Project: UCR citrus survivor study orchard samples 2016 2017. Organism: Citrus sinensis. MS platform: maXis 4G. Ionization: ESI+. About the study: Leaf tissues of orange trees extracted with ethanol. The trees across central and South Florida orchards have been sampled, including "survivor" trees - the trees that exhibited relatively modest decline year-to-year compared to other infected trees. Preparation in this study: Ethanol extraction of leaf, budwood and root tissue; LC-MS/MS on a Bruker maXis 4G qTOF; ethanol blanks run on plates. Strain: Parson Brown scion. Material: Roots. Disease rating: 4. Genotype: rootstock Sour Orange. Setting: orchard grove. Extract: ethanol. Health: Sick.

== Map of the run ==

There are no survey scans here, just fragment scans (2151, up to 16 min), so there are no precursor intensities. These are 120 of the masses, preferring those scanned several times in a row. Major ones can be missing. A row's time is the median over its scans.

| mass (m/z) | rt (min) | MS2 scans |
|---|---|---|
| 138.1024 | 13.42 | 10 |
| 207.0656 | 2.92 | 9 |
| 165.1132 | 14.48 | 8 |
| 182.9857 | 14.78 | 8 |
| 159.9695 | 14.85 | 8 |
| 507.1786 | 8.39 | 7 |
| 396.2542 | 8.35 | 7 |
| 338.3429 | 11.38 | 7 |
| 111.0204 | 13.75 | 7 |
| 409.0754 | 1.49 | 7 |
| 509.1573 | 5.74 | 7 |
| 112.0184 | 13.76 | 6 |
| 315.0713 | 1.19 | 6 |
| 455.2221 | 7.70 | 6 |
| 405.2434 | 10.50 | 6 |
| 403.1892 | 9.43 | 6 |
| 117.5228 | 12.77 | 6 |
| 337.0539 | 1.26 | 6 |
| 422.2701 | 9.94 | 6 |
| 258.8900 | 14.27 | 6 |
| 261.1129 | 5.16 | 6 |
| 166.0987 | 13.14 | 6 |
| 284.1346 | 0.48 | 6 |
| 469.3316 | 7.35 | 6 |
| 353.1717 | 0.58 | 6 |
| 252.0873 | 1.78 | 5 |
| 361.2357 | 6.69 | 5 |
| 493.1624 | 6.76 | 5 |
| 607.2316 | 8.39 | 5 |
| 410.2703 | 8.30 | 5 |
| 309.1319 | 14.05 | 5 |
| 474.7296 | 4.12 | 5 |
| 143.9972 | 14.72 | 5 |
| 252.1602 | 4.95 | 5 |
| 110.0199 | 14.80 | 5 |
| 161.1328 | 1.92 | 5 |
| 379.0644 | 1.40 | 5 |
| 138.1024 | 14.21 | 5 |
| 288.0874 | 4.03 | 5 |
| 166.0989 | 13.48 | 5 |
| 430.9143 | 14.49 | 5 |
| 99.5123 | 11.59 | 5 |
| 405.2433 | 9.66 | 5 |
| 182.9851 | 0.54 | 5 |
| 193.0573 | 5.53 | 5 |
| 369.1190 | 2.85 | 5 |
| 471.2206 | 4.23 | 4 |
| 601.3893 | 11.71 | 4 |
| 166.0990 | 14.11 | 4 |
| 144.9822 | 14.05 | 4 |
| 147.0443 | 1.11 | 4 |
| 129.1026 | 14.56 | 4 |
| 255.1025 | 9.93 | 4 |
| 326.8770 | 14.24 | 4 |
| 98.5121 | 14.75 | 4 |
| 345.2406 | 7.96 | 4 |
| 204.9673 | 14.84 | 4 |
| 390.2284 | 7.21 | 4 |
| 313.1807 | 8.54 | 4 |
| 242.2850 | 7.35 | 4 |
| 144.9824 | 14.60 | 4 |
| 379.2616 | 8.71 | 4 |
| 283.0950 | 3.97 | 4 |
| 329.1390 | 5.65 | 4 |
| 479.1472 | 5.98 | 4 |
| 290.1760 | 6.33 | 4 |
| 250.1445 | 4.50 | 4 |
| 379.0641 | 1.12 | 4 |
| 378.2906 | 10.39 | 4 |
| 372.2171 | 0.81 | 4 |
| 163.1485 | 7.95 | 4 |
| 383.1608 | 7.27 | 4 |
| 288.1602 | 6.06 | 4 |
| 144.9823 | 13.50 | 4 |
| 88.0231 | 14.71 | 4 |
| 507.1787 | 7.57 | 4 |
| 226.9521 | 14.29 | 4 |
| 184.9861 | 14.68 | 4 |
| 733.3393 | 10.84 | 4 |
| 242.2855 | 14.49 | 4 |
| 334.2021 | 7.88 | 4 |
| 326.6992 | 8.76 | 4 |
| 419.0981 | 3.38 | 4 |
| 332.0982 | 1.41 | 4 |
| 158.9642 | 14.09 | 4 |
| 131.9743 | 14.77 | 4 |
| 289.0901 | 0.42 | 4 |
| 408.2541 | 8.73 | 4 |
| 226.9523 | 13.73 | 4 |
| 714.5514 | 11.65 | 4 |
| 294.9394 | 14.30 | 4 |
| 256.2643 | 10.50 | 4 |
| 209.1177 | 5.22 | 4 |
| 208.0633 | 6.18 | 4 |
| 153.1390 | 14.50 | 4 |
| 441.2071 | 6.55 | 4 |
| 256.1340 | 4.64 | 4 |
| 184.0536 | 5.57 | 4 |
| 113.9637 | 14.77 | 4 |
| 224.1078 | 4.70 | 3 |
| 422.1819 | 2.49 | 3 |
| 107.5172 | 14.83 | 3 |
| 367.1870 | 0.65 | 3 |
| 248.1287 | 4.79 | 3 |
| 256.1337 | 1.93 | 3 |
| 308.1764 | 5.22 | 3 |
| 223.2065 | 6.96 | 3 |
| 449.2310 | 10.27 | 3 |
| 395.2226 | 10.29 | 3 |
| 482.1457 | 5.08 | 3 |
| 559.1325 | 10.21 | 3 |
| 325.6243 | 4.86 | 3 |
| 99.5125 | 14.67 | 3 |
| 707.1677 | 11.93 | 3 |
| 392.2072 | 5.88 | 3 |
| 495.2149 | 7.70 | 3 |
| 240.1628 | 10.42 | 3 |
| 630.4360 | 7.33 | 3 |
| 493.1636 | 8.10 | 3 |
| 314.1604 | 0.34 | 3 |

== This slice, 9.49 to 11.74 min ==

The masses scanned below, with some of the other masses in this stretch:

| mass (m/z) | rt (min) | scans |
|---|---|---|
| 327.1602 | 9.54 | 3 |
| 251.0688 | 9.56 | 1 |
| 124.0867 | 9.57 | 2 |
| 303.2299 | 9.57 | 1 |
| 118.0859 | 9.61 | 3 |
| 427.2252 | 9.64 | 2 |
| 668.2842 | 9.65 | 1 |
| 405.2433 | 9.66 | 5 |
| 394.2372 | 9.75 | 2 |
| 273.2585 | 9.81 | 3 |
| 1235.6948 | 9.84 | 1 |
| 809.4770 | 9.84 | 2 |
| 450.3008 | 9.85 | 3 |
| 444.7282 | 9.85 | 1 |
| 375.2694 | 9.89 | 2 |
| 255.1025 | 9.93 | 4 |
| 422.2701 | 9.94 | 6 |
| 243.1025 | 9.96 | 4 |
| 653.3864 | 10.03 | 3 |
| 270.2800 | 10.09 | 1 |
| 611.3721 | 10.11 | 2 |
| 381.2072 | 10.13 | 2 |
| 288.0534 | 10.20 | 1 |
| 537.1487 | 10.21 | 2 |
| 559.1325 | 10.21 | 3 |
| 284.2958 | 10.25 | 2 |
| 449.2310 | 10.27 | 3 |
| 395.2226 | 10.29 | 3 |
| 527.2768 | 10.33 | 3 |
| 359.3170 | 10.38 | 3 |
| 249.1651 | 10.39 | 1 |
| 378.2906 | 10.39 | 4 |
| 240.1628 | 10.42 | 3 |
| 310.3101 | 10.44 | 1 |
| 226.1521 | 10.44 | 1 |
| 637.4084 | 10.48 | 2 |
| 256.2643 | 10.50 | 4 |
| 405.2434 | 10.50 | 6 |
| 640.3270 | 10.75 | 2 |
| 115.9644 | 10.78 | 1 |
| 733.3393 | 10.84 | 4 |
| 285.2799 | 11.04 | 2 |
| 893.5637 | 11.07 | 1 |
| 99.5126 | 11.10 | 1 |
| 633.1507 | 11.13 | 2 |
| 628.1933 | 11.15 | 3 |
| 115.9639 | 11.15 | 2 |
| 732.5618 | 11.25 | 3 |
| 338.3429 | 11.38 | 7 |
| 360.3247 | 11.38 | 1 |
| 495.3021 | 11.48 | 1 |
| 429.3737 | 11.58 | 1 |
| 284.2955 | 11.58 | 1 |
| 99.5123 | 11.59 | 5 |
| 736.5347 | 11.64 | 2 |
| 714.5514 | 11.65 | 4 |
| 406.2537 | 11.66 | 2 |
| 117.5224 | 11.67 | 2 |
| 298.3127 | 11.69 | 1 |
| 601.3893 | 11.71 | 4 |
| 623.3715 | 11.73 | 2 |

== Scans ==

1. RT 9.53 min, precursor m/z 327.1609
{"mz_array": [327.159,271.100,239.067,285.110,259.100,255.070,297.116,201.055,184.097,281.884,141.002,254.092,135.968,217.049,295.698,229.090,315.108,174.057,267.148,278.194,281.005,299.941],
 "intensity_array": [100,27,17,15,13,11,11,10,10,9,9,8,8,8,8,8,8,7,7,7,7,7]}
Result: Tentative composition C20H23O4+. A better scan would help confirm this.

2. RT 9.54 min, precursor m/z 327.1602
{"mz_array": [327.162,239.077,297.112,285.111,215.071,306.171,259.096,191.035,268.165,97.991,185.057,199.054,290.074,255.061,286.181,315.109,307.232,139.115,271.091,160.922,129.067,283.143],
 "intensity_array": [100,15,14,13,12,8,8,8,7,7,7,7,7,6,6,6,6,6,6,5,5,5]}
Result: The ion is C20H23O4+. A better scan would help confirm this.

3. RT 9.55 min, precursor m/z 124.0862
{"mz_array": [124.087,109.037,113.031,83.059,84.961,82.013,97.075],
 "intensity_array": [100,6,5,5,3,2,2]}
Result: The ion is C6H10N3+. A better scan would help confirm this.

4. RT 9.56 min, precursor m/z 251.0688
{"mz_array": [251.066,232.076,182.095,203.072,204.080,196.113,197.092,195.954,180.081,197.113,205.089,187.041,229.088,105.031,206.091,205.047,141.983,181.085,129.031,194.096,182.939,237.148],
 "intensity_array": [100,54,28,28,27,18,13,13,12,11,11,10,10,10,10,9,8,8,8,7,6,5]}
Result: Tentative composition C14H12NaO3+. This ion alone may not settle the call. Much of the strong signal is not assigned to this ion.

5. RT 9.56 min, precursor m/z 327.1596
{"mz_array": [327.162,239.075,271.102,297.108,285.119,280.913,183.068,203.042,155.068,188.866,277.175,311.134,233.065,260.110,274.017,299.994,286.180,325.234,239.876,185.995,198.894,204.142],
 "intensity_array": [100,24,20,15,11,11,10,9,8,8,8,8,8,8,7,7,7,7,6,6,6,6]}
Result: The ion is C20H23O4+. A better scan would help confirm this.

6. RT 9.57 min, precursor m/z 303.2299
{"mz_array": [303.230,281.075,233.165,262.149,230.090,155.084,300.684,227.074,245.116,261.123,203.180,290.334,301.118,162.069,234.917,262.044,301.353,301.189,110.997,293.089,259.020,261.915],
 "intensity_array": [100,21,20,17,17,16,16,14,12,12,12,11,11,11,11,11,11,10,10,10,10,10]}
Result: The ion is C18H32NaO2+. This ion alone may not settle the call. Much of the strong signal is not assigned to this ion.

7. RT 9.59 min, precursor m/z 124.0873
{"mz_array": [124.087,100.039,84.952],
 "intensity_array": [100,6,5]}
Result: The ion is C6H10N3+. A better scan would help confirm this.

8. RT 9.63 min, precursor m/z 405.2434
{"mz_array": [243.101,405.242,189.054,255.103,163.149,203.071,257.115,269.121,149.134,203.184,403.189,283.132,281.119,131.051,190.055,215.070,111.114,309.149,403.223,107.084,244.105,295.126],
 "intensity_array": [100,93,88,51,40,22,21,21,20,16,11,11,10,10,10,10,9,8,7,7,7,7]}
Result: Small ions: 163.149 C12H19+.

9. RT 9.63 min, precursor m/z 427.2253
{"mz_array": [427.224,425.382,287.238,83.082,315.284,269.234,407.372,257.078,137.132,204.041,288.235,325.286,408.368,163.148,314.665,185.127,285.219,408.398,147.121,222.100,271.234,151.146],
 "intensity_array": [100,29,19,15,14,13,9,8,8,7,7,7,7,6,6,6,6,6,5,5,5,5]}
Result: Small ions: 163.148 C12H19+.

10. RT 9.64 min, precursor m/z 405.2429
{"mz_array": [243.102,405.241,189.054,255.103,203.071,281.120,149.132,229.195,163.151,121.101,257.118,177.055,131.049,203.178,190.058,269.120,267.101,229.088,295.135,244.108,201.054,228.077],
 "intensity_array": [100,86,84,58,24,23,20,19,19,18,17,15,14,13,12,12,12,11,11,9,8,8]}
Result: Ranked ion formulas (unconfirmed): C27H33O3+ 0.70. Under C27H33O3+: assigned product ions: 295.135 C19H19O3+, 281.120 C18H17O3+, 267.101 C17H15O3+, 257.118 C16H17O3+, 255.103 C16H15O3+, 243.102 C15H15O3+, 229.195 C17H25+, 229.088 C14H13O3+, 203.178 C15H23+, 203.071 C12H11O3+, 201.054 C12H9O3+, 189.054 C11H9O3+, 177.055 C10H9O3+, 149.132 C11H17+, 131.049 C9H7O+, 121.101 C9H13+.

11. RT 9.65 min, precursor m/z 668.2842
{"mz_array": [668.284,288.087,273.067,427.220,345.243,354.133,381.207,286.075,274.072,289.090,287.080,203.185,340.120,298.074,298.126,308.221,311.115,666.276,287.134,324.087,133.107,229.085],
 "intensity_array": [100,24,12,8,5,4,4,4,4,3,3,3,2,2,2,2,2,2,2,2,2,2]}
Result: C39H42NO9+; most likely C39H41NO9 as [M+H]+. No structure assigned. A better scan would help confirm this.
Structure candidates for C39H41NO9 [M+H]+, most likely first: C=CC(C)(C)c1cc2c(O)c3c(c(C(C)(C)C=C)c2oc1=O)OC(C)(C)CC3c1c(OC)cc(O)c2c(=O)c3ccc(O)c(OC)c3[nH]c12 (0.15) | other (0.85)
Peaks: 229.085: C14H13O3+ | 287.134: C10H23O9+ | 288.087: C15H14NO5+ | 308.221: C18H30NO3+ | 311.115: C15H19O7+ | 324.087: C18H14NO5+ | 340.120: C19H18NO5+ | 345.243: C22H33O3+ | 354.133: C20H20NO5+ | 381.207: C24H29O4+ | 668.284: C39H42NO9+ (precursor)

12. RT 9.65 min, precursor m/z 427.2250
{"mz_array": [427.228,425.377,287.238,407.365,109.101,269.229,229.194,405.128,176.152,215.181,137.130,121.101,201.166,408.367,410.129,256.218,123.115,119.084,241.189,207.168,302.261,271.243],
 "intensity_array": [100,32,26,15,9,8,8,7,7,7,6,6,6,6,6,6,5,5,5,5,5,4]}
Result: Small ions: 121.101 C9H13+, 109.101 C8H13+.

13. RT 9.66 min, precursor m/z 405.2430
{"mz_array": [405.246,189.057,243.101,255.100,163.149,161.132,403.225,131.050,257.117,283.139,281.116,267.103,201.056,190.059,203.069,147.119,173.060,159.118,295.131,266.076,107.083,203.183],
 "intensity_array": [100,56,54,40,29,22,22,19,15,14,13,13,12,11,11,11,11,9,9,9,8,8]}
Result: Small ions: 163.149 C12H19+.

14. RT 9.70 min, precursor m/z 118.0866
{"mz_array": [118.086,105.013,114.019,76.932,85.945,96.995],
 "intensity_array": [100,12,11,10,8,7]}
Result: Tentative composition C5H12NO2+.

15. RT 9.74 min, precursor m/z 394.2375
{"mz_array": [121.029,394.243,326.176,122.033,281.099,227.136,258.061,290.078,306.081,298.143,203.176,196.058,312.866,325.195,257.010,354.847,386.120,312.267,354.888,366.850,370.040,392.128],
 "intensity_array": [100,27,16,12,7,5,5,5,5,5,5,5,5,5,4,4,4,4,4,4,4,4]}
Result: Tentative composition C25H32NO3+.
Peaks: 121.029: C7H5O2+ | 298.143: C18H20NO3+ (loss of C7H12) | 326.176: C20H24NO3+ (loss of C5H8)

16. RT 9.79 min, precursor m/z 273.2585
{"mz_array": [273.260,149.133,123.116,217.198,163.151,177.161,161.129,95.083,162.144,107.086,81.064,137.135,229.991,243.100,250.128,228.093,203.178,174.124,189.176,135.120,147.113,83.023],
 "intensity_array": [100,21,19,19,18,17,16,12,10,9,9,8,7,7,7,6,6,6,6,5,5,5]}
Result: The ion is C20H33+.

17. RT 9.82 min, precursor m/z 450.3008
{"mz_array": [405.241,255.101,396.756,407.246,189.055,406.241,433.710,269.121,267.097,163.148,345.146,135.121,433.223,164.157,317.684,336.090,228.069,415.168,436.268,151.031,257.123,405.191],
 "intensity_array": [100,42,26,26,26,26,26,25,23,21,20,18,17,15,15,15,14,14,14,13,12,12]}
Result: Ranked ion formulas (unconfirmed): C29H40NO3+ 0.26. Mass differences fit C2H7N to 405.241.

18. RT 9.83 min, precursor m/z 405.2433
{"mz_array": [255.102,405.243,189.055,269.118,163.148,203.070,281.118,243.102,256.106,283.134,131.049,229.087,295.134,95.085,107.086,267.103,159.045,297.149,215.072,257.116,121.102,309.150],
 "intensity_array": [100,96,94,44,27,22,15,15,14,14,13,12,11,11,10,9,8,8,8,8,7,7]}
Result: Ranked ion formulas (unconfirmed): C27H33O3+ 0.58. Under C27H33O3+: fragments: 309.150 C20H21O3+, 297.149 C19H21O3+, 295.134 C19H19O3+, 283.134 C18H19O3+, 281.118 C18H17O3+, 269.118 C17H17O3+, 267.103 C17H15O3+, 257.116 C16H17O3+, 255.102 C16H15O3+, 243.102 C15H15O3+, 229.087 C14H13O3+, 215.072 C13H11O3+, 203.070 C12H11O3+, 189.055 C11H9O3+, 163.148 C12H19+, 159.045 C10H7O2+, 131.049 C9H7O+, 121.102 C9H13+, 107.086 C8H11+, 95.085 C7H11+.

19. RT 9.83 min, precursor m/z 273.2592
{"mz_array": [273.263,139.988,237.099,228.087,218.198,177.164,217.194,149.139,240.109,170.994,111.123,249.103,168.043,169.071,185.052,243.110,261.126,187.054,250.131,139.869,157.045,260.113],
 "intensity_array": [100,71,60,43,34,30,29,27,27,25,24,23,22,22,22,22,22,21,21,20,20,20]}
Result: Unassigned.

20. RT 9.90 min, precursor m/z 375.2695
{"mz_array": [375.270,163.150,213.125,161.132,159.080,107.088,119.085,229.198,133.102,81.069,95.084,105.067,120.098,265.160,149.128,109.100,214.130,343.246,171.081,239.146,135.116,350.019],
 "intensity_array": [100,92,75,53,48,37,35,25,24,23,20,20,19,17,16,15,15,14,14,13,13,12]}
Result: Mass differences fit CH4O to 343.246. Small ions: 133.102 C10H13+.

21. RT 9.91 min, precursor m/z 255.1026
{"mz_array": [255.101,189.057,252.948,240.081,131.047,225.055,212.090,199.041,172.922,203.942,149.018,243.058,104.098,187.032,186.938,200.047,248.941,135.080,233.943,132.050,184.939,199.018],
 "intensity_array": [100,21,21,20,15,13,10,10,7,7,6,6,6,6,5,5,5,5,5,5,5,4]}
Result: The ion is C16H15O3+. A better scan would help confirm this.

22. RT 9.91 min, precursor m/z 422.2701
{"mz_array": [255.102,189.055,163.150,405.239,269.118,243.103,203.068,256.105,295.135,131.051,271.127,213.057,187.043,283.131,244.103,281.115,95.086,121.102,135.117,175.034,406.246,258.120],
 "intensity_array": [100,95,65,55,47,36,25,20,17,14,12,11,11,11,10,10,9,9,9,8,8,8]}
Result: Ranked ion formulas (unconfirmed): C27H36NO3+ 0.41. Small ions: 163.150 C12H19+, 135.117 C10H15+, 121.102 C9H13+, 95.086 C7H11+.

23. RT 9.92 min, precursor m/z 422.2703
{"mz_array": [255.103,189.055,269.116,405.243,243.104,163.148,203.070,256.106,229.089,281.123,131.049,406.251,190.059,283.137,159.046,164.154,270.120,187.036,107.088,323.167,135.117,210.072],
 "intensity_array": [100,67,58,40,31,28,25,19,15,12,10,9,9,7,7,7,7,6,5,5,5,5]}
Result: Ranked ion formulas (unconfirmed): C22H41NNaO3S+ 0.11. Mass differences fit NH3 to 405.243.

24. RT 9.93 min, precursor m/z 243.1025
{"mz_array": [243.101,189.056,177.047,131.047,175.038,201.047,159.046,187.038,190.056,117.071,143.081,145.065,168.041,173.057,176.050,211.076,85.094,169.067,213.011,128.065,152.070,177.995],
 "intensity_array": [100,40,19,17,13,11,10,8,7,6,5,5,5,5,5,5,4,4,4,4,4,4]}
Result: Tentative composition C15H15O3+.

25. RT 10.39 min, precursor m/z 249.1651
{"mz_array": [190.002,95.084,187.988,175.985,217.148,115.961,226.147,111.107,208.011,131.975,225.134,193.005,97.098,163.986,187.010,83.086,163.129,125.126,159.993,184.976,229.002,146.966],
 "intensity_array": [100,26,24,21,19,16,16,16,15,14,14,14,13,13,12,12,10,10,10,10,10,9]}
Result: Small ions: 83.086 C6H11+.

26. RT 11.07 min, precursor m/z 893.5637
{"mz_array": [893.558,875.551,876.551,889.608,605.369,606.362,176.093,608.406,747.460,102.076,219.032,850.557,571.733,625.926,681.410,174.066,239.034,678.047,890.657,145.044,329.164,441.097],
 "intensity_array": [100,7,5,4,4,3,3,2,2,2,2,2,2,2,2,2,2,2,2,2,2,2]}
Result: Mass differences fit H2O to 875.551, HNCO to 850.557.

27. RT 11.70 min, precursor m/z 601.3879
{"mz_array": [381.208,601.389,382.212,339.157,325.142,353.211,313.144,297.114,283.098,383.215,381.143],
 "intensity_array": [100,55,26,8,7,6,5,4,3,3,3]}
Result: Tentative composition C39H53O5+.
Peaks: 313.144: C19H21O4+ | 325.142: C20H21O4+ | 339.157: C21H23O4+ | 353.211: C23H29O3+ | 381.208: C24H29O4+ | 601.389: C39H53O5+ (precursor)

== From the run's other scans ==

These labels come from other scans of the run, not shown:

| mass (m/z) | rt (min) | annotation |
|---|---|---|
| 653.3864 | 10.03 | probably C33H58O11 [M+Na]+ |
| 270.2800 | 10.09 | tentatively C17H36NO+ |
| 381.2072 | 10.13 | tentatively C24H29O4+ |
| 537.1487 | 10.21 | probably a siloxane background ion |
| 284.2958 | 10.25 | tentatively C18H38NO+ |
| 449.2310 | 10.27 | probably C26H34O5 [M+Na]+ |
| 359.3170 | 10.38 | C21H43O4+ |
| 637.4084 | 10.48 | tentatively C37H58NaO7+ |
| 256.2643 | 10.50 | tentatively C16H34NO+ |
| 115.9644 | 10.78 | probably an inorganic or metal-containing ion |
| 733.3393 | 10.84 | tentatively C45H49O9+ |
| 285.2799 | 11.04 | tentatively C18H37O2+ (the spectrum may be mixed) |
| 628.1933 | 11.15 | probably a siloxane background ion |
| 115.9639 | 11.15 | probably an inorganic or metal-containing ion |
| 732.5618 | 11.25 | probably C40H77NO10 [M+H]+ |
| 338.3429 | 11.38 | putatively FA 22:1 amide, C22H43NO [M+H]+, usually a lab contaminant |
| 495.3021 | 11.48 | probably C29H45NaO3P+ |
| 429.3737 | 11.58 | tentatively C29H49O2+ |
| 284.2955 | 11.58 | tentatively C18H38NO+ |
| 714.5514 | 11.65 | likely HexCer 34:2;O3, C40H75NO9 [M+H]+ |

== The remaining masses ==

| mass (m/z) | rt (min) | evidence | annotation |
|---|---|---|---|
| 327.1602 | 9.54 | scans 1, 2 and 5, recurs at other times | tentatively C20H23O4+ (perhaps background, or a peak's tail) |
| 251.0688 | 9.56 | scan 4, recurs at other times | tentatively C14H12NaO3+ (the spectrum may be mixed) (perhaps background, or a peak's tail) |
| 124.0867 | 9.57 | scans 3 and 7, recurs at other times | probably C6H10N3+ (perhaps background, or a peak's tail) |
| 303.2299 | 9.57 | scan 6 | probably C18H32NaO2+ (the spectrum may be mixed) |
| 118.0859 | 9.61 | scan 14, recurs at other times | tentatively C5H12NO2+ (perhaps background, or a peak's tail) |
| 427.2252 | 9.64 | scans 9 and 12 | unassigned |
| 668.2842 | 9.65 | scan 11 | probably C39H41NO9 [M+H]+ |
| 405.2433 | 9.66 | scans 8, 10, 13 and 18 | unassigned |
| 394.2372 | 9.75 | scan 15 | tentatively C25H32NO3+ |
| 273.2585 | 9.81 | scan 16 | probably C20H33+ |
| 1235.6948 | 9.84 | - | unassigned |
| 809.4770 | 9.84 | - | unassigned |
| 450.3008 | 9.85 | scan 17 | unassigned |
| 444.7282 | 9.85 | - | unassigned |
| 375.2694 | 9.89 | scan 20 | unassigned |
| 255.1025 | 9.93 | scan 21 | probably C16H15O3+ |
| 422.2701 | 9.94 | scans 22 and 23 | unassigned |
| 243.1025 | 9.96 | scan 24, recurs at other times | tentatively C15H15O3+ (perhaps background, or a peak's tail) |
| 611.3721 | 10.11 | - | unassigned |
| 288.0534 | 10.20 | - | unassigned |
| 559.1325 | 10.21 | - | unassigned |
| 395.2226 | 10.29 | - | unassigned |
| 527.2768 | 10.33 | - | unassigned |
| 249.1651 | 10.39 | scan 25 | unassigned |
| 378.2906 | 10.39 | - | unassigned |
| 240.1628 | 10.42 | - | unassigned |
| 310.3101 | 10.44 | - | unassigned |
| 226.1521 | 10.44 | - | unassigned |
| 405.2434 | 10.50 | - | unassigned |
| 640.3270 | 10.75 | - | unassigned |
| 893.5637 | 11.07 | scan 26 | unassigned |
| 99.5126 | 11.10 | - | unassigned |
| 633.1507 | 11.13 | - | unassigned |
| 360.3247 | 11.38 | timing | probably [M+Na]+ of the molecule that gives 338.3429 (putatively FA 22:1 amide), usually a lab contaminant |
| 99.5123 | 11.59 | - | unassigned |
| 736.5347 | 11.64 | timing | probably [M+Na]+ of the molecule that gives 714.5514 (likely HexCer 34:2;O3) |
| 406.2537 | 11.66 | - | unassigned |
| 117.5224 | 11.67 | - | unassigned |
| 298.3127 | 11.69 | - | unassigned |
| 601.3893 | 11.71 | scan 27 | tentatively C39H53O5+ |
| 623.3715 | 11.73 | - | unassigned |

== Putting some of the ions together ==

- At 11.38 min, 2 masses probably come from one molecule, putatively FA 22:1 amide (C22H43NO), usually a lab contaminant: 338.3429 [M+H]+ and 360.3247 [M+Na]+.
- At 11.65 min, 2 masses probably come from one molecule, likely HexCer 34:2;O3 (C40H75NO9): 714.5514 [M+H]+ and 736.5347 [M+Na]+.